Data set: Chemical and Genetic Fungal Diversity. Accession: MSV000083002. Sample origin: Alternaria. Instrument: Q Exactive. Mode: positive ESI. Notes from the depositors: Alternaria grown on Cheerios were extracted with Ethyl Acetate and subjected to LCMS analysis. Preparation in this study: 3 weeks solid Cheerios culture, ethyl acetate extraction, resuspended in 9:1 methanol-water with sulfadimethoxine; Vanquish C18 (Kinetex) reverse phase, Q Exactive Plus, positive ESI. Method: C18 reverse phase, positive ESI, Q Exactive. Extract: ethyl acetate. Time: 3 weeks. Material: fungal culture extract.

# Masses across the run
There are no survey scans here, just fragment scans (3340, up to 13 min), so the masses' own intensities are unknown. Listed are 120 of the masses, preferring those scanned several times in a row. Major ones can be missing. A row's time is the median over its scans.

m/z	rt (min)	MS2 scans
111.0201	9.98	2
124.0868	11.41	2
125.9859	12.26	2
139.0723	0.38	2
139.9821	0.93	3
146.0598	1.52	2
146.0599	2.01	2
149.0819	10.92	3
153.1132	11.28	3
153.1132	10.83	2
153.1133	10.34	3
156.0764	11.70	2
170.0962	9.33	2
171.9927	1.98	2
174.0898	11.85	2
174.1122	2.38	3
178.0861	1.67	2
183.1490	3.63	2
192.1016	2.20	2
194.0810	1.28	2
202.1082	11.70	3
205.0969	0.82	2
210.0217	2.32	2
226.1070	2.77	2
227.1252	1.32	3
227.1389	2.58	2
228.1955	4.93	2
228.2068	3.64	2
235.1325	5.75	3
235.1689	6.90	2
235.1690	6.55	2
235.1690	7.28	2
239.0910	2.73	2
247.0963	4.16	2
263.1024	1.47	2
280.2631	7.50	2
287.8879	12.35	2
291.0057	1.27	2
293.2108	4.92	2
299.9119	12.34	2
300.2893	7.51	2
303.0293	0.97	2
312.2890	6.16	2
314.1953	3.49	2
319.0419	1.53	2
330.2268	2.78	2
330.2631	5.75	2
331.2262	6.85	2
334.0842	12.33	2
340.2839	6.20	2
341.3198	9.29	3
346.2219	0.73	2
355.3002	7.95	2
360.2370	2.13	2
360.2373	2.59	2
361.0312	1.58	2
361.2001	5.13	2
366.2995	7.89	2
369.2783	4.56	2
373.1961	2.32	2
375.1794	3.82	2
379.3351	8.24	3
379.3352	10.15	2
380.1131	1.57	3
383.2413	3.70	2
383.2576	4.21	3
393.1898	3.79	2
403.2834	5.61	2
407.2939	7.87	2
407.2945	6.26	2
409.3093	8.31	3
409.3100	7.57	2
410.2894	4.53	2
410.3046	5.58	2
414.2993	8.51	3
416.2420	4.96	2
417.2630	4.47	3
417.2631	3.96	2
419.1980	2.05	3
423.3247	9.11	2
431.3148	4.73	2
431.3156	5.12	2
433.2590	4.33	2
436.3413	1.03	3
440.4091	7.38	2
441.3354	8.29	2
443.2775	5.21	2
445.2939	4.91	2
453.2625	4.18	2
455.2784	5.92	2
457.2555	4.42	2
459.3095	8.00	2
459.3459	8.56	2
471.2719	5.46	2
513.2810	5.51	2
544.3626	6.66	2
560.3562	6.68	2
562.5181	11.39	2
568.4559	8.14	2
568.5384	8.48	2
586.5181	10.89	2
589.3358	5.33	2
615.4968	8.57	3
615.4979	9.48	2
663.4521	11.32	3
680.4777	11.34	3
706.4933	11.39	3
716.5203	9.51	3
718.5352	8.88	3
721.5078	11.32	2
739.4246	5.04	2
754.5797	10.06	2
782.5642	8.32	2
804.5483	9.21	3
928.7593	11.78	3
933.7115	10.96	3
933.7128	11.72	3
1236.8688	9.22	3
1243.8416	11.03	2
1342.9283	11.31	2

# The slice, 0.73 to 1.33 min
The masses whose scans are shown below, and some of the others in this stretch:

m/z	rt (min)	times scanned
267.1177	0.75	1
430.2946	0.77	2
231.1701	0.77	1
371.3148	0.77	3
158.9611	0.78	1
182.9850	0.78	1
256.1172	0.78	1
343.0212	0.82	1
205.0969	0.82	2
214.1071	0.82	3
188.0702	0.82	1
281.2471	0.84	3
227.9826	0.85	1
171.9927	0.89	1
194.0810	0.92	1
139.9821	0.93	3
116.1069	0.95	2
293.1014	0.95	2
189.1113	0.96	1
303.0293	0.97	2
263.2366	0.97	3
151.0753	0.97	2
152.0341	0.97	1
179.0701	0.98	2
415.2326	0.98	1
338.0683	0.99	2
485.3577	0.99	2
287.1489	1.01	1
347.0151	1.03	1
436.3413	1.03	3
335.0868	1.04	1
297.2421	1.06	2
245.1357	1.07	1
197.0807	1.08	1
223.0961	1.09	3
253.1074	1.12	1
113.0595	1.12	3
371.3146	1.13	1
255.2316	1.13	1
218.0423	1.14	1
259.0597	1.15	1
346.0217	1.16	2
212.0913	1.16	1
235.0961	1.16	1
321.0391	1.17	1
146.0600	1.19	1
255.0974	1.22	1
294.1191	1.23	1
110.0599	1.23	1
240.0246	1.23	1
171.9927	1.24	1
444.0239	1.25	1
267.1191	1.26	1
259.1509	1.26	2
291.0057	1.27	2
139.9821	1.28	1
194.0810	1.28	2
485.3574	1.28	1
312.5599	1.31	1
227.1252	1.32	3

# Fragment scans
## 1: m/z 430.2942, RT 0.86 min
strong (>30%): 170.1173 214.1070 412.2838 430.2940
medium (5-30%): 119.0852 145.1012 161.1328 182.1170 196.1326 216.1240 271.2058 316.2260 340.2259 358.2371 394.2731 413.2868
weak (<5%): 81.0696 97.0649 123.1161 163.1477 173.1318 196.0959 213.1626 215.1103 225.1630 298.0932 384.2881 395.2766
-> [M+H]+ of C26H39NO4; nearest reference CCC(C)c1c(O)c(C(=O)C2C3C(C)CC(C)CC3C=CC2C2(C)OC2C)c(O)n1C, or a close isomer.
Peak formulas, by exact mass: 430.2940 precursor; 412.2838 C26H38NO3+ (loss of H2O); 394.2731 C26H36NO2+ (loss of 2 H2O); 384.2881 C25H38NO2+ (loss of CH2O2); 358.2371 C22H32NO3+ (loss of C4H8O); 340.2259 C22H30NO2+ (loss of C4H10O2); 316.2260 C20H30NO2+; 225.1630 C17H21+; 214.1070 C10H16NO4+; 213.1626 C16H21+; 196.1326 C11H18NO2+; 196.0959 C10H14NO3+; 182.1170 C10H16NO2+; 170.1173 C9H16NO2+; 163.1477 C12H19+; 161.1328 C12H17+; 145.1012 C11H13+; 119.0852 C9H11+; 97.0649 C6H9O+; 81.0696 C6H9+

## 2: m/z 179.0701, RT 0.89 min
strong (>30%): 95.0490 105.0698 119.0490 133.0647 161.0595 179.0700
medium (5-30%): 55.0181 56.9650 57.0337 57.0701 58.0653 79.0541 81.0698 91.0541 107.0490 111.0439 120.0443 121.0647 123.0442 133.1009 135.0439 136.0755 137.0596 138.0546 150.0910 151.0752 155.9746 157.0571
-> Likely formula C10H10O3 ([M+H]+, ion C10H11O3+).
Peak formulas, by exact mass: 179.0700 precursor; 161.0595 C10H9O2+ (loss of H2O); 151.0752 C9H11O2+ (loss of CO); 137.0596 C8H9O2+ (loss of C2H2O); 135.0439 C8H7O2+ (loss of C2H4O); 133.0647 C9H9O+ (loss of CH2O2); 123.0442 C7H7O2+ (loss of C3H4O); 121.0647 C8H9O+ (loss of C2H2O2); 119.0490 C8H7O+ (loss of C2H4O2); 111.0439 C6H7O2+ (loss of C4H4O); 107.0490 C7H7O+ (loss of C3H4O2); 105.0698 C8H9+ (loss of C2H2O3); 95.0490 C6H7O+ (loss of C4H4O2); 91.0541 C7H7+ (loss of C3H4O3); 81.0698 C6H9+ (loss of C4H2O3); 79.0541 C6H7+; 57.0337 C3H5O+; 55.0181 C3H3O+

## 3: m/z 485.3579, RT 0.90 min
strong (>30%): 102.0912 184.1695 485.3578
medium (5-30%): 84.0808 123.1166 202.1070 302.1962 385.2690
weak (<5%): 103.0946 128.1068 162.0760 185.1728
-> Likely formula C26H48N2O6 ([M+H]+, ion C26H49N2O6+). Class: Piperidines.
Peak formulas, by exact mass: 485.3578 precursor; 385.2690 C20H37N2O5+; 302.1962 C15H28NO5+; 202.1070 C9H16NO4+; 184.1695 C11H22NO+; 162.0760 C6H12NO4+; 128.1068 C7H14NO+; 123.1166 C9H15+; 102.0912 C5H12NO+; 84.0808 C5H10N+
Possible structures for C26H48N2O6 [M+H]+ (probability): CC1(C)CC(OC(=O)CCC(=O)OC2CC(C)(C)N(CCO)C(C)(C)C2)CC(C)(C)N1CCO (0.49); CCON1C(C)(C)CC(OC(=O)CCC(=O)OC2CC(C)(C)N(OCC)C(C)(C)C2)CC1(C)C (0.05); none of these (0.46)

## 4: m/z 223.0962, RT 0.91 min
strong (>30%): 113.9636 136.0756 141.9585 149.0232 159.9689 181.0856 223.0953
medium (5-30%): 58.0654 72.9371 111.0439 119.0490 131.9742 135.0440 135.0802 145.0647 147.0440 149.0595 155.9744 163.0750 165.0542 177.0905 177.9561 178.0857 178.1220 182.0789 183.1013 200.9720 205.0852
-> Likely formula C12H14O4 ([M+H]+, ion C12H15O4+).
Peak formulas, by exact mass: 223.0953 precursor; 205.0852 C12H13O3+ (loss of H2O); 181.0856 C10H13O3+ (loss of C2H2O); 177.0905 C11H13O2+ (loss of CH2O2); 165.0542 C9H9O3+ (loss of C3H6O); 163.0750 C10H11O2+ (loss of C2H4O2); 149.0595 C9H9O2+ (loss of C3H6O2); 149.0232 C8H5O3+ (loss of C4H10O); 147.0440 C9H7O2+ (loss of C3H8O2); 145.0647 C10H9O+ (loss of C2H6O3); 135.0802 C9H11O+ (loss of C3H4O3); 135.0440 C8H7O2+ (loss of C4H8O2); 119.0490 C8H7O+; 111.0439 C6H7O2+

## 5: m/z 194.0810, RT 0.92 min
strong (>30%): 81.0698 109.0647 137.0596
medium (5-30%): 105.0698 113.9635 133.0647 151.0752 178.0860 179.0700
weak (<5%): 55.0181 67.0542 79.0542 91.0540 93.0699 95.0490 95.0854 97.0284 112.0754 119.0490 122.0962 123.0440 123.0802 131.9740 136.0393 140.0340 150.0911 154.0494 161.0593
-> Composition C10H12NO3+; not identified further.
Peak formulas, by exact mass: 151.0752 C9H11O2+ (loss of HNCO); 150.0911 C9H12NO+ (loss of CO2); 137.0596 C8H9O2+ (loss of C2H3NO); 133.0647 C9H9O+ (loss of CH3NO2); 123.0802 C8H11O+ (loss of C2HNO2); 123.0440 C7H7O2+ (loss of C3H5NO); 109.0647 C7H9O+ (loss of C3H3NO2); 105.0698 C8H9+ (loss of C2H3NO3); 95.0854 C7H11+ (loss of C3HNO3); 81.0698 C6H9+; 79.0542 C6H7+

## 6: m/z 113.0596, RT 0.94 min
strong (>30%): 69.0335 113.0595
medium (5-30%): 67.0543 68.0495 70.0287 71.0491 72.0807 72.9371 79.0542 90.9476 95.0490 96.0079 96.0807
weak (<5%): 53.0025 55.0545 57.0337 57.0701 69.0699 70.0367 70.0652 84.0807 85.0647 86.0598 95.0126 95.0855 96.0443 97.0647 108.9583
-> Composition C6H9O2+; not identified further. May be an in-source fragment.
Peak formulas, by exact mass: 113.0595 precursor; 95.0490 C6H7O+ (loss of H2O); 85.0647 C5H9O+ (loss of CO); 71.0491 C4H7O+ (loss of C2H2O); 69.0699 C5H9+ (loss of CO2); 69.0335 C4H5O+ (loss of C2H4O); 67.0543 C5H7+ (loss of CH2O2)

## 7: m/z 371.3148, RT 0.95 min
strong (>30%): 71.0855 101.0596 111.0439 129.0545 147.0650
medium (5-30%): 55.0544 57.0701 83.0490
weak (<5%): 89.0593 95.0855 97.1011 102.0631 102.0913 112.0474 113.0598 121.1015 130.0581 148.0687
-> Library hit: Di(2-ethylhexyl) adipate; C22H42O4; [M+H]+; CCCCC(CC)COC(=O)CCCCC(=O)OCC(CC)CCCC. Class: Lipids and lipid-like molecules > Fatty Acyls.
Peak formulas, by exact mass: 147.0650 C6H11O4+; 129.0545 C6H9O3+; 111.0439 C6H7O2+; 101.0596 C5H9O2+; 83.0490 C5H7O+; 71.0855 C5H11+; 57.0701 C4H9+ (*CCCC); 55.0544 C4H7+

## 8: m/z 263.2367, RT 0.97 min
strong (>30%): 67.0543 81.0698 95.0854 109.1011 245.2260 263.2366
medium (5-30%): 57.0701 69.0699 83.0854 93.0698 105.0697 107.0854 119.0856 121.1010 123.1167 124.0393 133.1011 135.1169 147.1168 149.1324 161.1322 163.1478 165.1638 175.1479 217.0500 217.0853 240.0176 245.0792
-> Composition C18H31O+; not identified further. Class: Fatty Acyls.
Peak formulas, by exact mass: 263.2366 precursor; 245.2260 C18H29+ (loss of H2O); 175.1479 C13H19+ (loss of C5H12O); 165.1638 C12H21+ (loss of C6H10O); 163.1478 C12H19+; 161.1322 C12H17+; 149.1324 C11H17+; 147.1168 C11H15+; 135.1169 C10H15+; 133.1011 C10H13+; 123.1167 C9H15+; 119.0856 C9H11+; 109.1011 C8H13+; 107.0854 C8H11+; 105.0697 C8H9+; 95.0854 C7H11+; 93.0698 C7H9+; 83.0854 C6H11+; 81.0698 C6H9+; 69.0699 C5H9+; 67.0543 C5H7+; 57.0701 C4H9+

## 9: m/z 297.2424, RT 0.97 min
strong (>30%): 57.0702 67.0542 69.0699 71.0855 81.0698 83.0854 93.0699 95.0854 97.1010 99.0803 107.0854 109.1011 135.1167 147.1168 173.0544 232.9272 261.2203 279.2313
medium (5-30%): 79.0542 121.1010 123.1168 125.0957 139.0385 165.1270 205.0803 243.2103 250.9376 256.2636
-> Composition C18H33O3+; not identified further.
Peak formulas, by exact mass: 279.2313 C18H31O2+ (loss of H2O); 261.2203 C18H29O+ (loss of 2 H2O); 243.2103 C18H27+ (loss of 3 H2O); 165.1270 C11H17O+; 147.1168 C11H15+; 135.1167 C10H15+; 125.0957 C8H13O+; 123.1168 C9H15+; 109.1011 C8H13+; 107.0854 C8H11+; 99.0803 C6H11O+; 97.1010 C7H13+; 95.0854 C7H11+; 93.0699 C7H9+; 83.0854 C6H11+; 81.0698 C6H9+; 79.0542 C6H7+; 71.0855 C5H11+; 69.0699 C5H9+; 67.0542 C5H7+; 57.0702 C4H9+

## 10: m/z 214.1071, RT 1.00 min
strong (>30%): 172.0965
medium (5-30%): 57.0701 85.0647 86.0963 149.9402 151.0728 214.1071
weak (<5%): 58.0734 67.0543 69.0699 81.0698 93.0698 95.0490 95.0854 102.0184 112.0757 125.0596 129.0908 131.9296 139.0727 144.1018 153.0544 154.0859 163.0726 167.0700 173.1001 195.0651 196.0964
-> Composition C10H16NO4+; not identified further.
Peak formulas, by exact mass: 214.1071 precursor; 172.0965 C8H14NO3+ (loss of C2H2O); 86.0963 C5H12N+; 85.0647 C5H9O+; 57.0701 C4H9+

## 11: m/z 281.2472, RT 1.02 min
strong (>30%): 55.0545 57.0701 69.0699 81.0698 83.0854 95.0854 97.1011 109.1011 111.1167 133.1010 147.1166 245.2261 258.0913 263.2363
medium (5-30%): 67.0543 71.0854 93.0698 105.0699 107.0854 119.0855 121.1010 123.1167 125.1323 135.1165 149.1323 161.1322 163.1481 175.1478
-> Composition C18H33O2+; not identified further. Class: Fatty Acyls.
Peak formulas, by exact mass: 263.2363 C18H31O+ (loss of H2O); 245.2261 C18H29+ (loss of 2 H2O); 163.1481 C12H19+; 149.1323 C11H17+; 147.1166 C11H15+; 135.1165 C10H15+; 133.1010 C10H13+; 125.1323 C9H17+; 123.1167 C9H15+; 119.0855 C9H11+; 111.1167 C8H15+; 109.1011 C8H13+; 107.0854 C8H11+; 105.0699 C8H9+; 97.1011 C7H13+; 95.0854 C7H11+; 93.0698 C7H9+; 83.0854 C6H11+; 81.0698 C6H9+; 71.0854 C5H11+; 69.0699 C5H9+; 67.0543 C5H7+; 57.0701 C4H9+; 55.0545 C4H7+

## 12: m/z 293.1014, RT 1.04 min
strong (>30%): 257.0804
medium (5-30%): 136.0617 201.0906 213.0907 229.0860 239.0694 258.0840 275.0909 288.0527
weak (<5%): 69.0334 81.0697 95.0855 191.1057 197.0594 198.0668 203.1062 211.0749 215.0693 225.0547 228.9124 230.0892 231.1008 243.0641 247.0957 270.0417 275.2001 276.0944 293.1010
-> Formula C15H16O6, ion [M+H]+. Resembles Altenuene (COc1cc(O)c2c(c1)C1=CC(O)C(O)CC1(C)OC2=O) but not peak for peak; possibly an isomer. (Organoheterocyclic compounds > Benzopyrans).
Peak formulas, by exact mass: 293.1010 precursor; 275.0909 C15H15O5+ (loss of H2O); 257.0804 C15H13O4+ (loss of 2 H2O); 239.0694 C15H11O3+ (loss of 3 H2O); 231.1008 C14H15O3+ (loss of CH2O3); 229.0860 C14H13O3+ (loss of CH2O2 + H2O); 225.0547 C14H9O3+; 215.0693 C13H11O3+ (loss of C2H6O3); 213.0907 C14H13O2+ (loss of CH4O4); 211.0749 C14H11O2+; 203.1062 C13H15O2+ (loss of C2H2O4); 201.0906 C13H13O2+ (loss of C2H4O4); 197.0594 C13H9O2+; 191.1057 C12H15O2+; 69.0334 C4H5O+

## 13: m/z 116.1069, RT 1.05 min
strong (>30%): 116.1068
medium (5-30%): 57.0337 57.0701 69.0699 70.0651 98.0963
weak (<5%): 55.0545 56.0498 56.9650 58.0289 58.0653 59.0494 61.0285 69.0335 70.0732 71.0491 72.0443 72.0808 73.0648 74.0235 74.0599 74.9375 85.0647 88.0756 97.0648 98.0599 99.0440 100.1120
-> Composition C6H14NO+; not identified further.
Peak formulas, by exact mass: 116.1068 precursor; 98.0963 C6H12N+ (loss of H2O); 88.0756 C4H10NO+ (loss of C2H4); 74.0599 C3H8NO+ (loss of C3H6); 73.0648 C4H9O+ (loss of C2H5N); 72.0808 C4H10N+ (loss of C2H4O); 72.0443 C3H6NO+ (loss of C3H8); 71.0491 C4H7O+ (loss of C2H7N); 70.0651 C4H8N+ (loss of C2H6O); 69.0699 C5H9+ (loss of CH5NO); 59.0494 C3H7O+ (loss of C3H7N); 58.0653 C3H8N+ (loss of C3H6O); 57.0701 C4H9+ (loss of C2H5NO); 57.0337 C3H5O+ (loss of C3H9N); 56.0498 C3H6N+ (loss of C3H8O); 55.0545 C4H7+ (loss of C2H7NO)

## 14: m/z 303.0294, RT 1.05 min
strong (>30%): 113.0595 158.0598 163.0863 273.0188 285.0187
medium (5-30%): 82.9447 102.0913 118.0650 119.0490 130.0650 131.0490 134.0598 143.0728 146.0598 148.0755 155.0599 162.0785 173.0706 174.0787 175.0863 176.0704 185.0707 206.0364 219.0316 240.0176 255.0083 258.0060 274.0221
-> Likely formula C12H12Cl2N2O3 ([M+H]+, ion C12H13Cl2N2O3+).
Peak formulas, by exact mass: 285.0187 C12H11Cl2N2O2+ (loss of H2O); 273.0188 C11H11Cl2N2O2+ (loss of CH2O); 255.0083 C11H9Cl2N2O+ (loss of CH4O2); 219.0316 C11H8ClN2O+; 206.0364 C11H9ClNO+ (loss of CH4ClNO2); 185.0707 C11H9N2O+; 176.0704 C10H10NO2+; 175.0863 C10H11N2O+; 173.0706 C10H9N2O+; 163.0863 C9H11N2O+; 162.0785 C9H10N2O+•; 158.0598 C10H8NO+; 155.0599 C10H7N2+; 148.0755 C9H10NO+; 146.0598 C9H8NO+; 134.0598 C8H8NO+; 131.0490 C9H7O+; 130.0650 C9H8N+; 119.0490 C8H7O+; 118.0650 C8H8N+; 113.0595 C6H9O2+; 82.9447 CHCl2+

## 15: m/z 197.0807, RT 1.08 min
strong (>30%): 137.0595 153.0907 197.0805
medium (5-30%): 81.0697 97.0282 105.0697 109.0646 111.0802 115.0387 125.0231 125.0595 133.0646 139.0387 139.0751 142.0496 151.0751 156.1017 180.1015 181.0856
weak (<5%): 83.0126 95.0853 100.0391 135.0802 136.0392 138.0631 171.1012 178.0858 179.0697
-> Composition C10H13O4+; not identified further. May be an in-source fragment.
Peak formulas, by exact mass: 197.0805 precursor; 179.0697 C10H11O3+ (loss of H2O); 153.0907 C9H13O2+ (loss of CO2); 151.0751 C9H11O2+ (loss of CH2O2); 139.0751 C8H11O2+ (loss of C2H2O2); 139.0387 C7H7O3+ (loss of C3H6O); 137.0595 C8H9O2+ (loss of C2H4O2); 135.0802 C9H11O+ (loss of CH2O3); 133.0646 C9H9O+ (loss of CH2O2 + H2O); 125.0595 C7H9O2+ (loss of C3H4O2); 125.0231 C6H5O3+ (loss of C4H8O); 115.0387 C5H7O3+ (loss of C5H6O); 111.0802 C7H11O+ (loss of C3H2O3); 109.0646 C7H9O+ (loss of C3H4O3); 105.0697 C8H9+ (loss of C2H4O4); 97.0282 C5H5O2+; 95.0853 C7H11+; 83.0126 C4H3O2+; 81.0697 C6H9+

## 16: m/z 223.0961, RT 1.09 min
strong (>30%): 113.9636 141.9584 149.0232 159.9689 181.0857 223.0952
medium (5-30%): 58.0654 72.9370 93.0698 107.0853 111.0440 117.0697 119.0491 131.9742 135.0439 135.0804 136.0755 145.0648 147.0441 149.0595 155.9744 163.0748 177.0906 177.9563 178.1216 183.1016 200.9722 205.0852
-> Likely formula C12H14O4 ([M+H]+, ion C12H15O4+).
Peak formulas, by exact mass: 223.0952 precursor; 205.0852 C12H13O3+ (loss of H2O); 181.0857 C10H13O3+ (loss of C2H2O); 177.0906 C11H13O2+ (loss of CH2O2); 163.0748 C10H11O2+ (loss of C2H4O2); 149.0595 C9H9O2+ (loss of C3H6O2); 149.0232 C8H5O3+ (loss of C4H10O); 147.0441 C9H7O2+ (loss of C3H8O2); 145.0648 C10H9O+ (loss of C2H6O3); 135.0804 C9H11O+ (loss of C3H4O3); 135.0439 C8H7O2+ (loss of C4H8O2); 119.0491 C8H7O+; 117.0697 C9H9+; 111.0440 C6H7O2+; 107.0853 C8H11+; 93.0698 C7H9+

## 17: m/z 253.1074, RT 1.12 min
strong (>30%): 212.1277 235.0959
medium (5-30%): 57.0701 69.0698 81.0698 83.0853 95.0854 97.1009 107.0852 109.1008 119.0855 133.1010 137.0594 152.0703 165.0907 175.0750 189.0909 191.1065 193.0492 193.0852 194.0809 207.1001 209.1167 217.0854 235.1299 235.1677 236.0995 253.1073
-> Likely formula C13H16O5 ([M+H]+, ion C13H17O5+).
Peak formulas, by exact mass: 253.1073 precursor; 235.0959 C13H15O4+ (loss of H2O); 217.0854 C13H13O3+ (loss of 2 H2O); 209.1167 C12H17O3+ (loss of CO2); 193.0852 C11H13O3+ (loss of C2H4O2); 193.0492 C10H9O4+ (loss of C3H8O); 191.1065 C12H15O2+ (loss of CH2O3); 189.0909 C12H13O2+ (loss of CH2O2 + H2O); 175.0750 C11H11O2+ (loss of C2H6O3); 165.0907 C10H13O2+ (loss of C3H4O3); 137.0594 C8H9O2+; 133.1010 C10H13+; 119.0855 C9H11+; 109.1008 C8H13+; 107.0852 C8H11+; 97.1009 C7H13+; 95.0854 C7H11+; 83.0853 C6H11+; 81.0698 C6H9+; 69.0698 C5H9+; 57.0701 C4H9+

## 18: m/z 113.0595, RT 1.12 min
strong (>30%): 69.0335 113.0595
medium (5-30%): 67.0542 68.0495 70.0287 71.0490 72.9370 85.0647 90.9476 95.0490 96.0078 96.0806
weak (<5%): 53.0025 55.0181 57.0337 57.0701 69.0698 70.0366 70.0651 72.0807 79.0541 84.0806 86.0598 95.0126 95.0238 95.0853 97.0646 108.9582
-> Composition C6H9O2+; not identified further.
Peak formulas, by exact mass: 113.0595 precursor; 95.0490 C6H7O+ (loss of H2O); 85.0647 C5H9O+ (loss of CO); 71.0490 C4H7O+ (loss of C2H2O); 69.0698 C5H9+ (loss of CO2); 69.0335 C4H5O+ (loss of C2H4O); 67.0542 C5H7+ (loss of CH2O2); 57.0337 C3H5O+ (loss of C3H4O)
Possible structures for C6H10O3 [M+H-H2O]+ (probability): (Hydroxyethyl)methacrylate, C=C(C)C(=O)OCCO (0.14); none of these (0.86)

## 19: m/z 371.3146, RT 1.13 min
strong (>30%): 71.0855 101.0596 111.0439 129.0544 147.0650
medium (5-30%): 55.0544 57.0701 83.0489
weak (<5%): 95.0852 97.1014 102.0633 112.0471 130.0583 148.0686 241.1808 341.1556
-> [M+H]+, C22H42O4, CCCCC(CC)COC(=O)CCCCC(=O)OCC(CC)CCCC, Di(2-ethylhexyl) adipate [level 2].
Peak formulas, by exact mass: 147.0650 C6H11O4+; 129.0544 C6H9O3+; 111.0439 C6H7O2+; 101.0596 C5H9O2+; 83.0489 C5H7O+; 71.0855 C5H11+; 57.0701 C4H9+ (*CCCC); 55.0544 C4H7+

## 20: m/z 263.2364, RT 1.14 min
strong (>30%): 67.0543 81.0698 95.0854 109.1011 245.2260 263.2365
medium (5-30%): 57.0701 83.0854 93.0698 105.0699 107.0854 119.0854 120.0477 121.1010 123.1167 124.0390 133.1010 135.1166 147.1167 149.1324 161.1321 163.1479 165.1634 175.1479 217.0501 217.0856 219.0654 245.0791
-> The ion is best explained as C18H31O+.
Peak formulas, by exact mass: 263.2365 precursor; 245.2260 C18H29+ (loss of H2O); 175.1479 C13H19+ (loss of C5H12O); 165.1634 C12H21+ (loss of C6H10O); 163.1479 C12H19+; 161.1321 C12H17+; 149.1324 C11H17+; 147.1167 C11H15+; 135.1166 C10H15+; 133.1010 C10H13+; 123.1167 C9H15+; 119.0854 C9H11+; 109.1011 C8H13+; 107.0854 C8H11+; 105.0699 C8H9+; 95.0854 C7H11+; 93.0698 C7H9+; 83.0854 C6H11+; 81.0698 C6H9+; 67.0543 C5H7+; 57.0701 C4H9+

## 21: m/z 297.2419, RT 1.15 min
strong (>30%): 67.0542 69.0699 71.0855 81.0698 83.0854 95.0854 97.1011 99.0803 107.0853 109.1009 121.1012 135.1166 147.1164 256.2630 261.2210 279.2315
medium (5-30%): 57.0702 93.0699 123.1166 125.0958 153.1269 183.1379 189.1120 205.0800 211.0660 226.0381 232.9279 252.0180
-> Composition C18H33O3+; not identified further.
Peak formulas, by exact mass: 279.2315 C18H31O2+ (loss of H2O); 261.2210 C18H29O+ (loss of 2 H2O); 183.1379 C11H19O2+; 153.1269 C10H17O+; 147.1164 C11H15+; 135.1166 C10H15+; 125.0958 C8H13O+; 123.1166 C9H15+; 109.1009 C8H13+; 107.0853 C8H11+; 99.0803 C6H11O+; 97.1011 C7H13+; 95.0854 C7H11+; 93.0699 C7H9+; 83.0854 C6H11+; 81.0698 C6H9+; 71.0855 C5H11+; 69.0699 C5H9+; 67.0542 C5H7+; 57.0702 C4H9+

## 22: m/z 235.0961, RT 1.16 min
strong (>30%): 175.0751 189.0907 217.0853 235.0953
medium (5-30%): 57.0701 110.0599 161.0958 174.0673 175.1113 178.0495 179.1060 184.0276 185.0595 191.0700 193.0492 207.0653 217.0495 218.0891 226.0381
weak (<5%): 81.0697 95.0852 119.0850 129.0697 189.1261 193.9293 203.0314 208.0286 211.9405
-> Composition C13H15O4+; not identified further.
Peak formulas, by exact mass: 235.0953 precursor; 217.0853 C13H13O3+ (loss of H2O); 207.0653 C11H11O4+ (loss of C2H4); 193.0492 C10H9O4+ (loss of C3H6); 191.0700 C11H11O3+ (loss of C2H4O); 189.0907 C12H13O2+ (loss of CH2O2); 185.0595 C12H9O2+; 179.1060 C11H15O2+ (loss of C2O2); 175.0751 C11H11O2+ (loss of C2H4O2); 174.0673 C11H10O2+•; 161.0958 C11H13O+ (loss of C2H2O3); 129.0697 C10H9+; 95.0852 C7H11+; 81.0697 C6H9+; 57.0701 C4H9+

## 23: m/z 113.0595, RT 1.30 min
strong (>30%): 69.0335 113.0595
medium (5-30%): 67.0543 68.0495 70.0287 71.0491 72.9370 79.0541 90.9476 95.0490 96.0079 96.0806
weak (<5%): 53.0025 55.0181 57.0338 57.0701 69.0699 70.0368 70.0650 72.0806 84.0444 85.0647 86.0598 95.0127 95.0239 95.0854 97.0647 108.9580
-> Composition C6H9O2+; not identified further.
Peak formulas, by exact mass: 113.0595 precursor; 95.0490 C6H7O+ (loss of H2O); 85.0647 C5H9O+ (loss of CO); 71.0491 C4H7O+ (loss of C2H2O); 69.0699 C5H9+ (loss of CO2); 69.0335 C4H5O+ (loss of C2H4O); 67.0543 C5H7+ (loss of CH2O2)
Possible structures for C6H10O3 [M+H-H2O]+ (probability): (Hydroxyethyl)methacrylate, C=C(C)C(=O)OCCO (0.14); none of these (0.86)

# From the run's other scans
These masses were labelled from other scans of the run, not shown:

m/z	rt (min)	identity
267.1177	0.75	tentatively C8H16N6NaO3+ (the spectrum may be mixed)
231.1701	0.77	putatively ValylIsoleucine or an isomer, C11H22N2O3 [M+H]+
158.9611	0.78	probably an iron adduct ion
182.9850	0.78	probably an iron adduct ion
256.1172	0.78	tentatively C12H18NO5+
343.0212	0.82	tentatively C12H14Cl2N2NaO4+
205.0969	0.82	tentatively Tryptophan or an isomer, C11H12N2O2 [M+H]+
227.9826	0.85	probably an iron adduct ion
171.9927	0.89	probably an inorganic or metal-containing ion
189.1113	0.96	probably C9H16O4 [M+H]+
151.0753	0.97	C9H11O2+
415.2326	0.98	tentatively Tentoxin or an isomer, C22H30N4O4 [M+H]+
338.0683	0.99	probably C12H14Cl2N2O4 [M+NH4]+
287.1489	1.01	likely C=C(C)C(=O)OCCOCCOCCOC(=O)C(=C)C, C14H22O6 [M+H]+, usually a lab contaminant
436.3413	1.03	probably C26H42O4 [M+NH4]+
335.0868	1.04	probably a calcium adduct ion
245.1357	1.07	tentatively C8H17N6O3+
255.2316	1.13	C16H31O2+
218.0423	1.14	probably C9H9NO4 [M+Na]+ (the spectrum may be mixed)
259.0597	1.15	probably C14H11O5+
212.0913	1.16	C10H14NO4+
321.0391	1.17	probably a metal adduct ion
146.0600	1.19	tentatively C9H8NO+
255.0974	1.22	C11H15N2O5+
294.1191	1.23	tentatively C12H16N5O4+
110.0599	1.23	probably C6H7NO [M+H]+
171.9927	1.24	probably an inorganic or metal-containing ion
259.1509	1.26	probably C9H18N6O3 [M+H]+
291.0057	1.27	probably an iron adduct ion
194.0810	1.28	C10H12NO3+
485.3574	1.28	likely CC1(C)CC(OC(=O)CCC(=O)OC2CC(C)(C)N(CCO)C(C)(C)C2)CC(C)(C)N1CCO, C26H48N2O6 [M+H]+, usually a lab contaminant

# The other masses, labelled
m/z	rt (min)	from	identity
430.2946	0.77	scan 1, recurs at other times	tentatively CCC(C)c1c(O)c(C(=O)C2C3C(C)CC(C)CC3C=CC2C2(C)OC2C)c(O)n1C or an isomer, C26H39NO4 [M+H]+ (perhaps background, or a peak's tail)
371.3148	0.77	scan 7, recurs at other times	putatively Di(2-ethylhexyl) adipate, C22H42O4 [M+H]+, usually a lab contaminant (perhaps background, or a peak's tail)
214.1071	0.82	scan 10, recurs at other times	C10H16NO4+ (perhaps background, or a peak's tail)
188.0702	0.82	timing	probably [M+H-NH3]+ of the molecule that gives 205.0969 (tentatively Tryptophan or an isomer)
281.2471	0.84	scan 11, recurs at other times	C18H33O2+ (perhaps background, or a peak's tail)
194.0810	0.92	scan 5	C10H12NO3+
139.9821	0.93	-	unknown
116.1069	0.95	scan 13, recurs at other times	C6H14NO+ (perhaps background, or a peak's tail)
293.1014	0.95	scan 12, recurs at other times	tentatively Altenuene or an isomer, C15H16O6 [M+H]+ (perhaps background, or a peak's tail)
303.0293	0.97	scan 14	probably C12H12Cl2N2O3 [M+H]+
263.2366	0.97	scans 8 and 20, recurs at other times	C18H31O+ (perhaps background, or a peak's tail)
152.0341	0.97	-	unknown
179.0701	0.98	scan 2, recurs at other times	probably C10H10O3 [M+H]+ (perhaps background, or a peak's tail)
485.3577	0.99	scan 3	probably C26H48N2O6 [M+H]+
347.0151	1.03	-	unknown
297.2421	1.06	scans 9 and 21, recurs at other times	C18H33O3+ (perhaps background, or a peak's tail)
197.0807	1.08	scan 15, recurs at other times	C10H13O4+ (perhaps background, or a peak's tail)
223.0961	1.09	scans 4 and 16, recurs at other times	probably C12H14O4 [M+H]+ (perhaps background, or a peak's tail)
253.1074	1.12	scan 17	probably C13H16O5 [M+H]+
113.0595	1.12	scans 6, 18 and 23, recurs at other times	C6H9O2+ (perhaps background, or a peak's tail)
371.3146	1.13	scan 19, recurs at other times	putatively Di(2-ethylhexyl) adipate, C22H42O4 [M+H]+, usually a lab contaminant (perhaps background, or a peak's tail)
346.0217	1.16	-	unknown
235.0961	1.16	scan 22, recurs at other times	C13H15O4+ (perhaps background, or a peak's tail)
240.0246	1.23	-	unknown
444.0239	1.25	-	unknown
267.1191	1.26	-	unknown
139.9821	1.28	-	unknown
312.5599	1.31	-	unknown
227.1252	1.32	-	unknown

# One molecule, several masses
- At 0.82 min, 2 masses probably come from one molecule, tentatively Tryptophan or an isomer (C11H12N2O2): 205.0969 [M+H]+ and 188.0702 [M+H-NH3]+.